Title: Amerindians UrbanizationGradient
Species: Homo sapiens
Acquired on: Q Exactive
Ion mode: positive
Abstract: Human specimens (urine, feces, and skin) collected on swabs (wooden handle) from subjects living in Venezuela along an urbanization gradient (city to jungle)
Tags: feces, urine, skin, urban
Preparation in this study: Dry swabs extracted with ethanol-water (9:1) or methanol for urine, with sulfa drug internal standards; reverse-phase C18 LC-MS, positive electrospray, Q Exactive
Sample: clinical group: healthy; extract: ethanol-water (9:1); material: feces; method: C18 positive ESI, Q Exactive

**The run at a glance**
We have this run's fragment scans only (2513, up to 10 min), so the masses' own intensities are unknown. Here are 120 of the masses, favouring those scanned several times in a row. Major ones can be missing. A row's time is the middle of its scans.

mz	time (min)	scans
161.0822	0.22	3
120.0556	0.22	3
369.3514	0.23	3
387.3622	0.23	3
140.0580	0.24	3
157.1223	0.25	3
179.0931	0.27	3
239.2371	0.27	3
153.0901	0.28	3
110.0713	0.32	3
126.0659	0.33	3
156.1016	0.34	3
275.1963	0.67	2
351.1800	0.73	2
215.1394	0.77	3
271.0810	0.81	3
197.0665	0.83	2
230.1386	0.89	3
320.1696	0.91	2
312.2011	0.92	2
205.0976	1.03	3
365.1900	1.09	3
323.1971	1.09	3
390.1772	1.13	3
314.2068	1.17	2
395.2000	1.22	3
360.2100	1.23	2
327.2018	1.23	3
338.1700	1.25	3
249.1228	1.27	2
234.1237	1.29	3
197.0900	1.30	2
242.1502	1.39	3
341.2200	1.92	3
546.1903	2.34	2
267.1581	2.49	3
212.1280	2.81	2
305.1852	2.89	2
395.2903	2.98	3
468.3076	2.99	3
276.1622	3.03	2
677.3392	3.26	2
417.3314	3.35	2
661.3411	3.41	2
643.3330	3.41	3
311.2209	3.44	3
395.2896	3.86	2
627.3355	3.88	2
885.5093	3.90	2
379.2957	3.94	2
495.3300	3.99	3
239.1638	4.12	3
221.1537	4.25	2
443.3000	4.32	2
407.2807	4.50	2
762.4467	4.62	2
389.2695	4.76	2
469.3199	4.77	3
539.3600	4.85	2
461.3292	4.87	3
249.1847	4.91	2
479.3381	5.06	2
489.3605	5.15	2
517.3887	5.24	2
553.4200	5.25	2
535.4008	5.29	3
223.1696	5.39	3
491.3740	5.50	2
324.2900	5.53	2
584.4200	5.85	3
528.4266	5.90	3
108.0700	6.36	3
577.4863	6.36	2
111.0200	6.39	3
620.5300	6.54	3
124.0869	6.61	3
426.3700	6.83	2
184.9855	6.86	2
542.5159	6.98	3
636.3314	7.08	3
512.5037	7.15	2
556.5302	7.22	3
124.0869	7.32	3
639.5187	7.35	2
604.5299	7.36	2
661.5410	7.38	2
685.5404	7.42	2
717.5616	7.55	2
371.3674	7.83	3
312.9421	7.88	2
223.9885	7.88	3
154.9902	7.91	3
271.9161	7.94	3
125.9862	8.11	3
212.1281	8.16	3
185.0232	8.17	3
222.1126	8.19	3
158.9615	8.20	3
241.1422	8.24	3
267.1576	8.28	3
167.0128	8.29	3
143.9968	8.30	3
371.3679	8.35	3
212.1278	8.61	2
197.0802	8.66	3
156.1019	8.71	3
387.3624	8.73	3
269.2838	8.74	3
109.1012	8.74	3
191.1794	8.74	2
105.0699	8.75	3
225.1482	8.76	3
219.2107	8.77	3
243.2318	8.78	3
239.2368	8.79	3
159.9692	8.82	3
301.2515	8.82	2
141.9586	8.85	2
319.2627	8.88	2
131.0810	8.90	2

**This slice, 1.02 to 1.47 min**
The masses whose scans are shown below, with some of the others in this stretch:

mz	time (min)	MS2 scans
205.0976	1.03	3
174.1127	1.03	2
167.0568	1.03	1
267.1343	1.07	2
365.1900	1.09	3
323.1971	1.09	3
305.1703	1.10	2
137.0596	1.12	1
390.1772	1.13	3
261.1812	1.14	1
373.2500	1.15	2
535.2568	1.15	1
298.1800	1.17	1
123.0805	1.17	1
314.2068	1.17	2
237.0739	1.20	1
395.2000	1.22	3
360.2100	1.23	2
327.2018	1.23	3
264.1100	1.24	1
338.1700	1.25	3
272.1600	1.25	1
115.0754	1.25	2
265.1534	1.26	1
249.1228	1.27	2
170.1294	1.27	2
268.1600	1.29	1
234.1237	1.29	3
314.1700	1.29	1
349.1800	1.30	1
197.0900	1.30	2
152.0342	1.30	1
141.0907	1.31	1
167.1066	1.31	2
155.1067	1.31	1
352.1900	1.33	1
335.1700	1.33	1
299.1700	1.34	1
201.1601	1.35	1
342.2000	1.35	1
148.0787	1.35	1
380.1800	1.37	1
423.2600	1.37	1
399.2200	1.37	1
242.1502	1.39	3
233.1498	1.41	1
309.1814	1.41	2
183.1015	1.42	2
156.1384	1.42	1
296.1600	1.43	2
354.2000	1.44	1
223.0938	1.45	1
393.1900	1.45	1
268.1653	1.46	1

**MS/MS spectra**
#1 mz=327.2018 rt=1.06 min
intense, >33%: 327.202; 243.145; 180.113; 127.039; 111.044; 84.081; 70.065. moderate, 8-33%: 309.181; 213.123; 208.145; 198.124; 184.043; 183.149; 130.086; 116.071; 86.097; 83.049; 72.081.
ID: Best ion formula, uncertain: C15H27N4O4+. A better scan would help confirm this.
Peak formulas, by exact mass:
70.065 C4H8N+
72.081 C4H10N+
83.049 C5H7O+
84.081 C5H10N+
86.097 C5H12N+
111.044 C6H7O2+
116.071 C5H10NO2+
127.039 C6H7O3+
130.086 C6H12NO2+
180.113 C9H14N3O+
183.149 C10H19N2O+
198.124 C9H16N3O2+
208.145 C11H18N3O+
213.123 C10H17N2O3+
243.145 C10H19N4O3+ (loss of C5H8O)
327.202 precursor

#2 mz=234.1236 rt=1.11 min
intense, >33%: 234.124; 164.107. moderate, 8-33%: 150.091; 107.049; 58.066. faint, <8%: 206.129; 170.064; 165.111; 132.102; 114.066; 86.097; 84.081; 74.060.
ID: The ion is C12H16N3O2+.
Peak formulas, by exact mass:
58.066 C3H8N+
74.060 C3H8NO+
86.097 C5H12N+
107.049 C7H7O+
150.091 C9H12NO+ (loss of C3H4N2O)
164.107 C10H14NO+ (loss of C2H2N2O)
206.129 C11H16N3O+ (loss of CO)
234.124 precursor

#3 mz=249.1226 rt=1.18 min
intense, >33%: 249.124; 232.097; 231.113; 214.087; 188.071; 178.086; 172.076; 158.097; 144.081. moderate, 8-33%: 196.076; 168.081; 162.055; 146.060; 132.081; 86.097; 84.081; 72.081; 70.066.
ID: The ion is C13H17N2O3+.
Peak formulas, by exact mass:
70.066 C4H8N+
72.081 C4H10N+
84.081 C5H10N+
86.097 C5H12N+
132.081 C9H10N+
144.081 C10H10N+
146.060 C9H8NO+
158.097 C11H12N+ (loss of C2H5NO3)
162.055 C9H8NO2+ (loss of C4H9NO)
168.081 C12H10N+
172.076 C11H10NO+ (loss of C2H7NO2)
178.086 C10H12NO2+ (loss of C3H5NO)
188.071 C11H10NO2+ (loss of C2H7NO)
196.076 C13H10NO+ (loss of 2 H2O + NH3)
214.087 C13H12NO2+ (loss of H2O + NH3)
231.113 C13H15N2O2+ (loss of H2O)
232.097 C13H14NO3+ (loss of NH3)
249.124 precursor
Ranked candidates for C13H16N2O3 [M+H]+:
2-amino-3-[2-(2-hydroxyethyl)-1H-indol-3-yl]propanoic acid, NC(Cc1c(CCO)[nH]c2ccccc12)C(=O)O (20%)
none of these (80%)

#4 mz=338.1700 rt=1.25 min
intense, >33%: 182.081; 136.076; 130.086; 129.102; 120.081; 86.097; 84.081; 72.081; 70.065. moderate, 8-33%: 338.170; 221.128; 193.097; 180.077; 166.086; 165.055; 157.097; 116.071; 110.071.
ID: Ion C16H24N3O5+, likely [M+H]+ of C16H23N3O5; structure open.
Peak formulas, by exact mass:
70.065 C4H8N+
72.081 C4H10N+
84.081 C5H10N+
86.097 C5H12N+
110.071 C5H8N3+
116.071 C5H10NO2+
120.081 C8H10N+
129.102 C6H13N2O+
130.086 C6H12NO2+
136.076 C8H10NO+
157.097 C7H13N2O2+
165.055 C9H9O3+
166.086 C9H12NO2+
180.077 C8H10N3O2+
182.081 C9H12NO3+
193.097 C10H13N2O2+
221.128 C12H17N2O2+
338.170 precursor

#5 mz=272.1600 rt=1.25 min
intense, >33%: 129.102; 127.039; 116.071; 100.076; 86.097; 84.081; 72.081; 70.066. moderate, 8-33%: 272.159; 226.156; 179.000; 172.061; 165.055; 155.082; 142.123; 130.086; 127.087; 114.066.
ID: Ion C12H22N3O4+, likely [M+H]+ of C12H21N3O4; structure open.
Peak formulas, by exact mass:
70.066 C4H8N+
72.081 C4H10N+
84.081 C5H10N+
86.097 C5H12N+
100.076 C5H10NO+
114.066 C4H8N3O+
116.071 C5H10NO2+
127.039 C6H7O3+
127.087 C6H11N2O+
129.102 C6H13N2O+
130.086 C6H12NO2+
142.123 C8H16NO+
155.082 C7H11N2O2+
165.055 C9H9O3+
172.061 C7H10NO4+
226.156 C11H20N3O2+ (loss of CH2O2)
272.159 precursor

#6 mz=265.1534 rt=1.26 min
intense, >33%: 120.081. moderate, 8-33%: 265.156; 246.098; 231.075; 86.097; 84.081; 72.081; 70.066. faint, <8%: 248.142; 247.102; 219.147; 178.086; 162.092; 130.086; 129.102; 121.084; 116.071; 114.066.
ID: Likely Phenylalanylvaline, CC(C)C(NC(=O)C(N)Cc1ccccc1)C(=O)O or a close isomer (C14H20N2O3, [M+H]+). Class: Carboxylic acids and derivatives.
Peak formulas, by exact mass:
70.066 C4H8N+
72.081 C4H10N+
84.081 C5H10N+
86.097 C5H12N+
116.071 C5H10NO2+
120.081 C8H10N+
129.102 C6H13N2O+
178.086 C10H12NO2+ (loss of C4H9NO)
265.156 precursor

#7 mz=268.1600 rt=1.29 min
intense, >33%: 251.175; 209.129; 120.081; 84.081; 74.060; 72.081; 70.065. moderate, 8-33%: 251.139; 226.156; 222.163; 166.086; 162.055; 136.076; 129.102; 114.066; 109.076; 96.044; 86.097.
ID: By mass alone: 109.076 C6H9N2+, 74.060 C3H8NO+, 72.081 C4H10N+.

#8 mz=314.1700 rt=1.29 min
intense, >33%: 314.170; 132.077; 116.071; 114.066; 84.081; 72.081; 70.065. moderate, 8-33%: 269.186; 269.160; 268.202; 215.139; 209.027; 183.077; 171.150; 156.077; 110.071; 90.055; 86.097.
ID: Ranked ion formulas (unconfirmed): C14H24N3O5+, score 0.83. If right, neutral C14H23N3O5, [M+H]+. Under C14H24N3O5+: fragments: 215.139 C10H19N2O3+, 183.077 C8H11N2O3+, 171.150 C9H19N2O+, 156.077 C6H10N3O2+, 132.077 C4H10N3O2+, 116.071 C5H10NO2+, 114.066 C4H8N3O+, 110.071 C5H8N3+, 90.055 C3H8NO2+, 86.097 C5H12N+, 84.081 C5H10N+, 72.081 C4H10N+, 70.065 C4H8N+.

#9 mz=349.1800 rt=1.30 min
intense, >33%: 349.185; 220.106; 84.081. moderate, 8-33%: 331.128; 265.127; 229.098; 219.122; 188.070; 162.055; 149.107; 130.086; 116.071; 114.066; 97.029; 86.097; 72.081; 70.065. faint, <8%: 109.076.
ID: By mass alone: 149.107 C9H13N2+, 116.071 C5H10NO2+, 109.076 C6H9N2+, 86.097 C5H12N+, 84.081 C5H10N+, 72.081 C4H10N+, 70.065 C4H8N+. Often a marker: 86.097 (leucine or isoleucine immonium), 84.081 (lysine or pipecolate immonium), 70.065 (proline immonium); isomers are possible.

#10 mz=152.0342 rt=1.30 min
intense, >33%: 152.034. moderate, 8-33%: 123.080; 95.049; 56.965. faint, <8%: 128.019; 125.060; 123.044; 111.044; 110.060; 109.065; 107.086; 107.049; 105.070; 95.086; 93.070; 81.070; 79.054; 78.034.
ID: The ion is C7H6NO3+. This ion alone may not settle the call.

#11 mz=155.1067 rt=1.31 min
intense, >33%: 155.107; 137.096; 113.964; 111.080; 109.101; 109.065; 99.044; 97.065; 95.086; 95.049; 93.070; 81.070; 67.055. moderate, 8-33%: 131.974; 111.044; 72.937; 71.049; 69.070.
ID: Mass differences fit H2O to 137.096, CH2O2 to 109.101, C4H8 to 99.044, C2H4O2 to 95.086. By mass alone: 109.101 C8H13+, 95.086 C7H11+, 93.070 C7H9+, 81.070 C6H9+, 71.049 C4H7O+, 69.070 C5H9+, 67.055 C5H7+.

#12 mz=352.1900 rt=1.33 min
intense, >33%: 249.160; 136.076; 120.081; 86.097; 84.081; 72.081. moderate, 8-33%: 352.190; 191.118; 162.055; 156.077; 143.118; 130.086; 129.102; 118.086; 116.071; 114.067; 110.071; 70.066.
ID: Ranked ion formulas (unconfirmed): C14H30N3O5S+, score 0.67. If right, neutral C14H29N3O5S, [M+H]+. Under C14H30N3O5S+: fragments: 249.160 C14H21N2O2+, 191.118 C11H15N2O+, 162.055 C9H8NO2+, 156.077 C6H10N3O2+, 143.118 C7H15N2O+, 136.076 C8H10NO+, 130.086 C6H12NO2+, 129.102 C6H13N2O+, 120.081 C8H10N+, 118.086 C5H12NO2+, 116.071 C5H10NO2+, 114.067 C4H8N3O+, 110.071 C5H8N3+, 86.097 C5H12N+, 84.081 C5H10N+, 72.081 C4H10N+, 70.066 C4H8N+.

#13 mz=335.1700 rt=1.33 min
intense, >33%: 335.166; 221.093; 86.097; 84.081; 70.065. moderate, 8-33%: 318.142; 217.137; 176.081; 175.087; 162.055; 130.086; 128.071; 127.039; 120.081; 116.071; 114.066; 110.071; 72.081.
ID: Ranked ion formulas (unconfirmed): C16H23N4O4+, score 0.54. If right, neutral C16H22N4O4, [M+H]+. Under C16H23N4O4+: peaks explained: 221.093 C11H13N2O3+, 176.081 C9H10N3O+, 175.087 C10H11N2O+, 162.055 C9H8NO2+, 130.086 C6H12NO2+, 128.071 C6H10NO2+, 127.039 C6H7O3+, 120.081 C8H10N+, 116.071 C5H10NO2+, 114.066 C4H8N3O+, 110.071 C5H8N3+, 86.097 C5H12N+, 84.081 C5H10N+, 72.081 C4H10N+, 70.065 C4H8N+.

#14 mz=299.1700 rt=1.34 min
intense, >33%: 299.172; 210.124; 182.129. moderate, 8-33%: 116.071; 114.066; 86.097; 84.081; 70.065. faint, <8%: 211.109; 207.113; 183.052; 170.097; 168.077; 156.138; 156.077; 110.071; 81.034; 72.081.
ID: Ranked ion formulas (unconfirmed): C13H23N4O4+, score 0.73. If right, neutral C13H22N4O4, [M+H]+. Under C13H23N4O4+: fragments: 211.109 C10H15N2O3+, 210.124 C10H16N3O2+, 207.113 C11H15N2O2+, 183.052 C6H7N4O3+, 182.129 C9H16N3O+, 170.097 C12H12N+, 168.077 C7H10N3O2+, 156.138 C9H18NO+, 156.077 C6H10N3O2+, 116.071 C5H10NO2+, 114.066 C4H8N3O+, 110.071 C5H8N3+, 86.097 C5H12N+, 84.081 C5H10N+, 81.034 C5H5O+, 72.081 C4H10N+, 70.065 C4H8N+.

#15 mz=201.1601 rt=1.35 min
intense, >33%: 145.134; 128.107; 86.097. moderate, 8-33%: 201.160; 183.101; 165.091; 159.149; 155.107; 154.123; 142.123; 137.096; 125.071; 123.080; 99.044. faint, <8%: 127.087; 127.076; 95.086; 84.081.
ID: Tentatively N,n'-diacetyl-1,6-diaminohexane, CC(=O)NCCCCCCNC(C)=O or a related isomer (C10H20N2O2, [M+H]+).
Peak formulas, by exact mass:
84.081 C5H10N+
86.097 C5H12N+
95.086 C7H11+
99.044 C5H7O2+
123.080 C8H11O+
127.076 C7H11O2+ (loss of C3H10N2)
127.087 C6H11N2O+ (loss of C4H10O)
128.107 C7H14NO+ (loss of C3H7NO)
137.096 C9H13O+
142.123 C8H16NO+ (loss of C2H5NO)
145.134 C7H17N2O+ (loss of C3H4O)
154.123 C9H16NO+ (loss of CH5NO)
155.107 C9H15O2+ (loss of CH6N2)
159.149 C8H19N2O+ (loss of C2H2O)
201.160 precursor

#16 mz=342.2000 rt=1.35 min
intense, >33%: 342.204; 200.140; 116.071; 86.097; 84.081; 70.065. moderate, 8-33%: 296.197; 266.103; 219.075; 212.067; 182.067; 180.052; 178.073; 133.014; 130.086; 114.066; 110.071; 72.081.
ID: By mass alone: 116.071 C5H10NO2+, 86.097 C5H12N+, 84.081 C5H10N+, 72.081 C4H10N+, 70.065 C4H8N+. Often a marker: 86.097 (leucine or isoleucine immonium), 84.081 (lysine or pipecolate immonium), 70.065 (proline immonium); isomers are possible. Ranked ion formulas (unconfirmed): C16H28N3O5+, score 0.23.

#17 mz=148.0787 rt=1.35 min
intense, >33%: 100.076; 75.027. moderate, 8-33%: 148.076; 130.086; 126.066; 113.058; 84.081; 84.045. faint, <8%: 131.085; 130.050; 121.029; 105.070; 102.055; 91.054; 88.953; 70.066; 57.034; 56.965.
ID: Ion C6H14NOS+, likely [M+H]+ of C6H13NOS; structure open. Class: Carboximidic acids and derivatives.
Peak formulas, by exact mass:
57.034 C3H5O+ (loss of C3H9NS)
70.066 C4H8N+ (loss of C2H6OS)
75.027 C3H7S+ (loss of C3H7NO)
84.045 C4H6NO+
84.081 C5H10N+ (loss of CH4OS)
100.076 C5H10NO+ (loss of CH4S)
Ranked candidates for C6H13NOS [M+H]+:
N-(2-methylsulfanylethyl)propanamide, CCC(=O)NCCSC (in silico) (22%)
none of these (78%)

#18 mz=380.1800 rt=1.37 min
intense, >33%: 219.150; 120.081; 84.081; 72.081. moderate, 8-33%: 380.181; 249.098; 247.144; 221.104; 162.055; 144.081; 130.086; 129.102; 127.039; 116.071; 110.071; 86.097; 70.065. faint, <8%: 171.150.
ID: Ion C18H26N3O6+, likely [M+H]+ of C18H25N3O6; structure open.
Peak formulas, by exact mass:
70.065 C4H8N+
72.081 C4H10N+
84.081 C5H10N+
86.097 C5H12N+
110.071 C5H8N3+
116.071 C5H10NO2+
120.081 C8H10N+
127.039 C6H7O3+
129.102 C6H13N2O+
130.086 C6H12NO2+
144.081 C10H10N+
162.055 C9H8NO2+
171.150 C9H19N2O+
219.150 C13H19N2O+
247.144 C14H19N2O2+
380.181 precursor
Ranked candidates for C18H25N3O6 [M+H]+:
Val-Phe-Asp, CC(C)C(N)C(=O)NC(Cc1ccccc1)C(=O)NC(CC(=O)O)C(=O)O (10%)
none of these (90%)

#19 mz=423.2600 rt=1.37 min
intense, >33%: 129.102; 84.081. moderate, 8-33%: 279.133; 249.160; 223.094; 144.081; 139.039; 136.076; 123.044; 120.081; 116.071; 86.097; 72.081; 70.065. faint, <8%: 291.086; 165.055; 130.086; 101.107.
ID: Tentatively Lys-Leu-Tyr, CC(C)CC(NC(=O)C(N)CCCCN)C(=O)NC(Cc1ccc(O)cc1)C(=O)O or a related isomer (C21H34N4O5, [M+H]+).
Peak formulas, by exact mass:
70.065 C4H8N+
72.081 C4H10N+
84.081 C5H10N+
86.097 C5H12N+
101.107 C5H13N2+
116.071 C5H10NO2+
120.081 C8H10N+
123.044 C7H7O2+
129.102 C6H13N2O+
130.086 C6H12NO2+
136.076 C8H10NO+
139.039 C7H7O3+
144.081 C10H10N+
165.055 C9H9O3+
249.160 C14H21N2O2+
279.133 C14H19N2O4+
Ranked candidates for C21H34N4O5 [M+H]+:
Lys-Leu-Tyr, CC(C)CC(NC(=O)C(N)CCCCN)C(=O)NC(Cc1ccc(O)cc1)C(=O)O (23%)
Lys-Ile-Tyr, CCC(C)C(NC(=O)C(N)CCCCN)C(=O)NC(Cc1ccc(O)cc1)C(=O)O (13%)
Leu-Lys-Tyr, CC(C)CC(N)C(=O)NC(CCCCN)C(=O)NC(Cc1ccc(O)cc1)C(=O)O (11%)
none of these (53%)

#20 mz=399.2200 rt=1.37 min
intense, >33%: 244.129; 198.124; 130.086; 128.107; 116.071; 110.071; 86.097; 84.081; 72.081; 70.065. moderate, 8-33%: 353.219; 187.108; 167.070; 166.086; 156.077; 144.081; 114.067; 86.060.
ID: By mass alone: 144.081 C10H10N+, 116.071 C5H10NO2+, 86.097 C5H12N+, 86.060 C4H8NO+, 84.081 C5H10N+, 72.081 C4H10N+, 70.065 C4H8N+. Often a marker: 86.097 (leucine or isoleucine immonium), 84.081 (lysine or pipecolate immonium), 70.065 (proline immonium); isomers are possible.

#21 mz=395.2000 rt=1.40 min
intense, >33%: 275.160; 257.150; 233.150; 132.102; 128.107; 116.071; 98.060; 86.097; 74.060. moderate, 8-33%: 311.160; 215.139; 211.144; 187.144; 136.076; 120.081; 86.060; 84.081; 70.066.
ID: Best ion formula, uncertain: C16H31N2O9+.
Peak formulas, by exact mass:
70.066 C4H8N+
74.060 C3H8NO+
84.081 C5H10N+
86.060 C4H8NO+
86.097 C5H12N+
98.060 C5H8NO+
116.071 C5H10NO2+
120.081 C8H10N+
128.107 C7H14NO+
132.102 C6H14NO2+
136.076 C8H10NO+
187.144 C9H19N2O2+
211.144 C11H19N2O2+
215.139 C10H19N2O3+
233.150 C10H21N2O4+
257.150 C12H21N2O4+
275.160 C12H23N2O5+
311.160 C15H23N2O5+

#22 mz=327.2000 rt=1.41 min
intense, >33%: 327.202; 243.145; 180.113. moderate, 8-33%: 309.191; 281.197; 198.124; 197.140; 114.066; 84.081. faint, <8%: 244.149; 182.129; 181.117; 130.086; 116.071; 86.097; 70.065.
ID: Best ion formula, uncertain: C15H27N4O4+. Class: Carboxylic acids and derivatives.
Peak formulas, by exact mass:
70.065 C4H8N+
84.081 C5H10N+
86.097 C5H12N+
114.066 C4H8N3O+
130.086 C6H12NO2+
180.113 C9H14N3O+
182.129 C9H16N3O+
197.140 C9H17N4O+
198.124 C9H16N3O2+
243.145 C10H19N4O3+ (loss of C5H8O)
281.197 C14H25N4O2+ (loss of CH2O2)
309.191 C15H25N4O3+ (loss of H2O)
327.202 precursor

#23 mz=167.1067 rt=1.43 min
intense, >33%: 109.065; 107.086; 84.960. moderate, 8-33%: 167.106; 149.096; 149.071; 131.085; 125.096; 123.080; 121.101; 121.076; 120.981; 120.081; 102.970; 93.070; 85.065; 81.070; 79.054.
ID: Mass differences fit H2O to 149.096, 2 H2O to 131.085, C2H2O to 125.096, C2H4O2 to 107.086. By mass alone: 121.076 C7H9N2+, 120.081 C8H10N+, 107.086 C8H11+, 93.070 C7H9+, 81.070 C6H9+, 79.054 C6H7+. Often a marker: 120.081 (phenylalanine immonium); isomers are possible.

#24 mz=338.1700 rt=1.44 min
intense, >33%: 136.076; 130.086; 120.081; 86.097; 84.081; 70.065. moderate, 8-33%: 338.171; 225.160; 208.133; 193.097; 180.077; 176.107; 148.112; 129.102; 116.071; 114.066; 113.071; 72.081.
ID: Best ion formula, uncertain: C16H24N3O5+.
Peak formulas, by exact mass:
70.065 C4H8N+
72.081 C4H10N+
84.081 C5H10N+
86.097 C5H12N+
113.071 C5H9N2O+
114.066 C4H8N3O+
116.071 C5H10NO2+
120.081 C8H10N+
129.102 C6H13N2O+
130.086 C6H12NO2+
136.076 C8H10NO+
148.112 C10H14N+
176.107 C11H14NO+
180.077 C8H10N3O2+
193.097 C10H13N2O2+
208.133 C12H18NO2+
225.160 C12H21N2O2+
338.171 precursor

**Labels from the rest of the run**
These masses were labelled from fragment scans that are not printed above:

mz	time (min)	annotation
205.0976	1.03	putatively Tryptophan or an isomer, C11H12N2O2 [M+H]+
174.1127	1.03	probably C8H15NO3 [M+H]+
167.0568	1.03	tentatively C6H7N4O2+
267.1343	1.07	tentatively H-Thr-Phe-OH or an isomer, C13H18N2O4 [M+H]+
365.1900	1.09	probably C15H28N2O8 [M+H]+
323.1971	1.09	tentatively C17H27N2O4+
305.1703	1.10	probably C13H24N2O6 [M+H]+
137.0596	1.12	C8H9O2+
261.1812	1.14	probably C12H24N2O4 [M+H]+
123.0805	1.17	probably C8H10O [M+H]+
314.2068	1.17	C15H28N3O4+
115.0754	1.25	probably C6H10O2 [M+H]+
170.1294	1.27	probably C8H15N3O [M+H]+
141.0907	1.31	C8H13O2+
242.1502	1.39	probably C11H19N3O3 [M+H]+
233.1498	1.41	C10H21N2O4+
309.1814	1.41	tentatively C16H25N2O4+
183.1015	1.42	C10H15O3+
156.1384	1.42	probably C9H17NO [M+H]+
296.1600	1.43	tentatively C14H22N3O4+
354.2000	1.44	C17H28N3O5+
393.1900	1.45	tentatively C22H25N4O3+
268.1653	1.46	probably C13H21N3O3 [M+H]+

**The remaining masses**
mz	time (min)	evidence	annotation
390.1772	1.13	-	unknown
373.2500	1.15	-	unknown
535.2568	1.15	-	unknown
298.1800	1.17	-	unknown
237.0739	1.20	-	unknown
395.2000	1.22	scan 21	tentatively C16H31N2O9+
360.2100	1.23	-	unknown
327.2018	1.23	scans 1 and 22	tentatively C15H27N4O4+
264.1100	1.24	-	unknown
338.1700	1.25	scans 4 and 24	probably C16H23N3O5 [M+H]+
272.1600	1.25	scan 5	probably C12H21N3O4 [M+H]+
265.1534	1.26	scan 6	likely Phenylalanylvaline or an isomer, C14H20N2O3 [M+H]+
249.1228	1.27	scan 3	C13H17N2O3+
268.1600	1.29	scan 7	unknown
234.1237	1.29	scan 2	C12H16N3O2+
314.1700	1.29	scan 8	unknown
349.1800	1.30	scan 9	unknown
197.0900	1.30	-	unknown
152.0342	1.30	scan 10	probably C7H6NO3+
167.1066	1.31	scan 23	unknown
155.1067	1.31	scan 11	unknown
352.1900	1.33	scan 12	unknown
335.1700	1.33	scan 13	unknown
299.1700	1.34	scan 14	unknown
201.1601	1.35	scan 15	tentatively N,n'-diacetyl-1,6-diaminohexane or an isomer, C10H20N2O2 [M+H]+
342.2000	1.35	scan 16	unknown
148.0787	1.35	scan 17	probably C6H13NOS [M+H]+
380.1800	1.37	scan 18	probably C18H25N3O6 [M+H]+
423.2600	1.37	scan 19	tentatively Lys-Leu-Tyr or an isomer, C21H34N4O5 [M+H]+
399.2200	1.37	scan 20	unknown
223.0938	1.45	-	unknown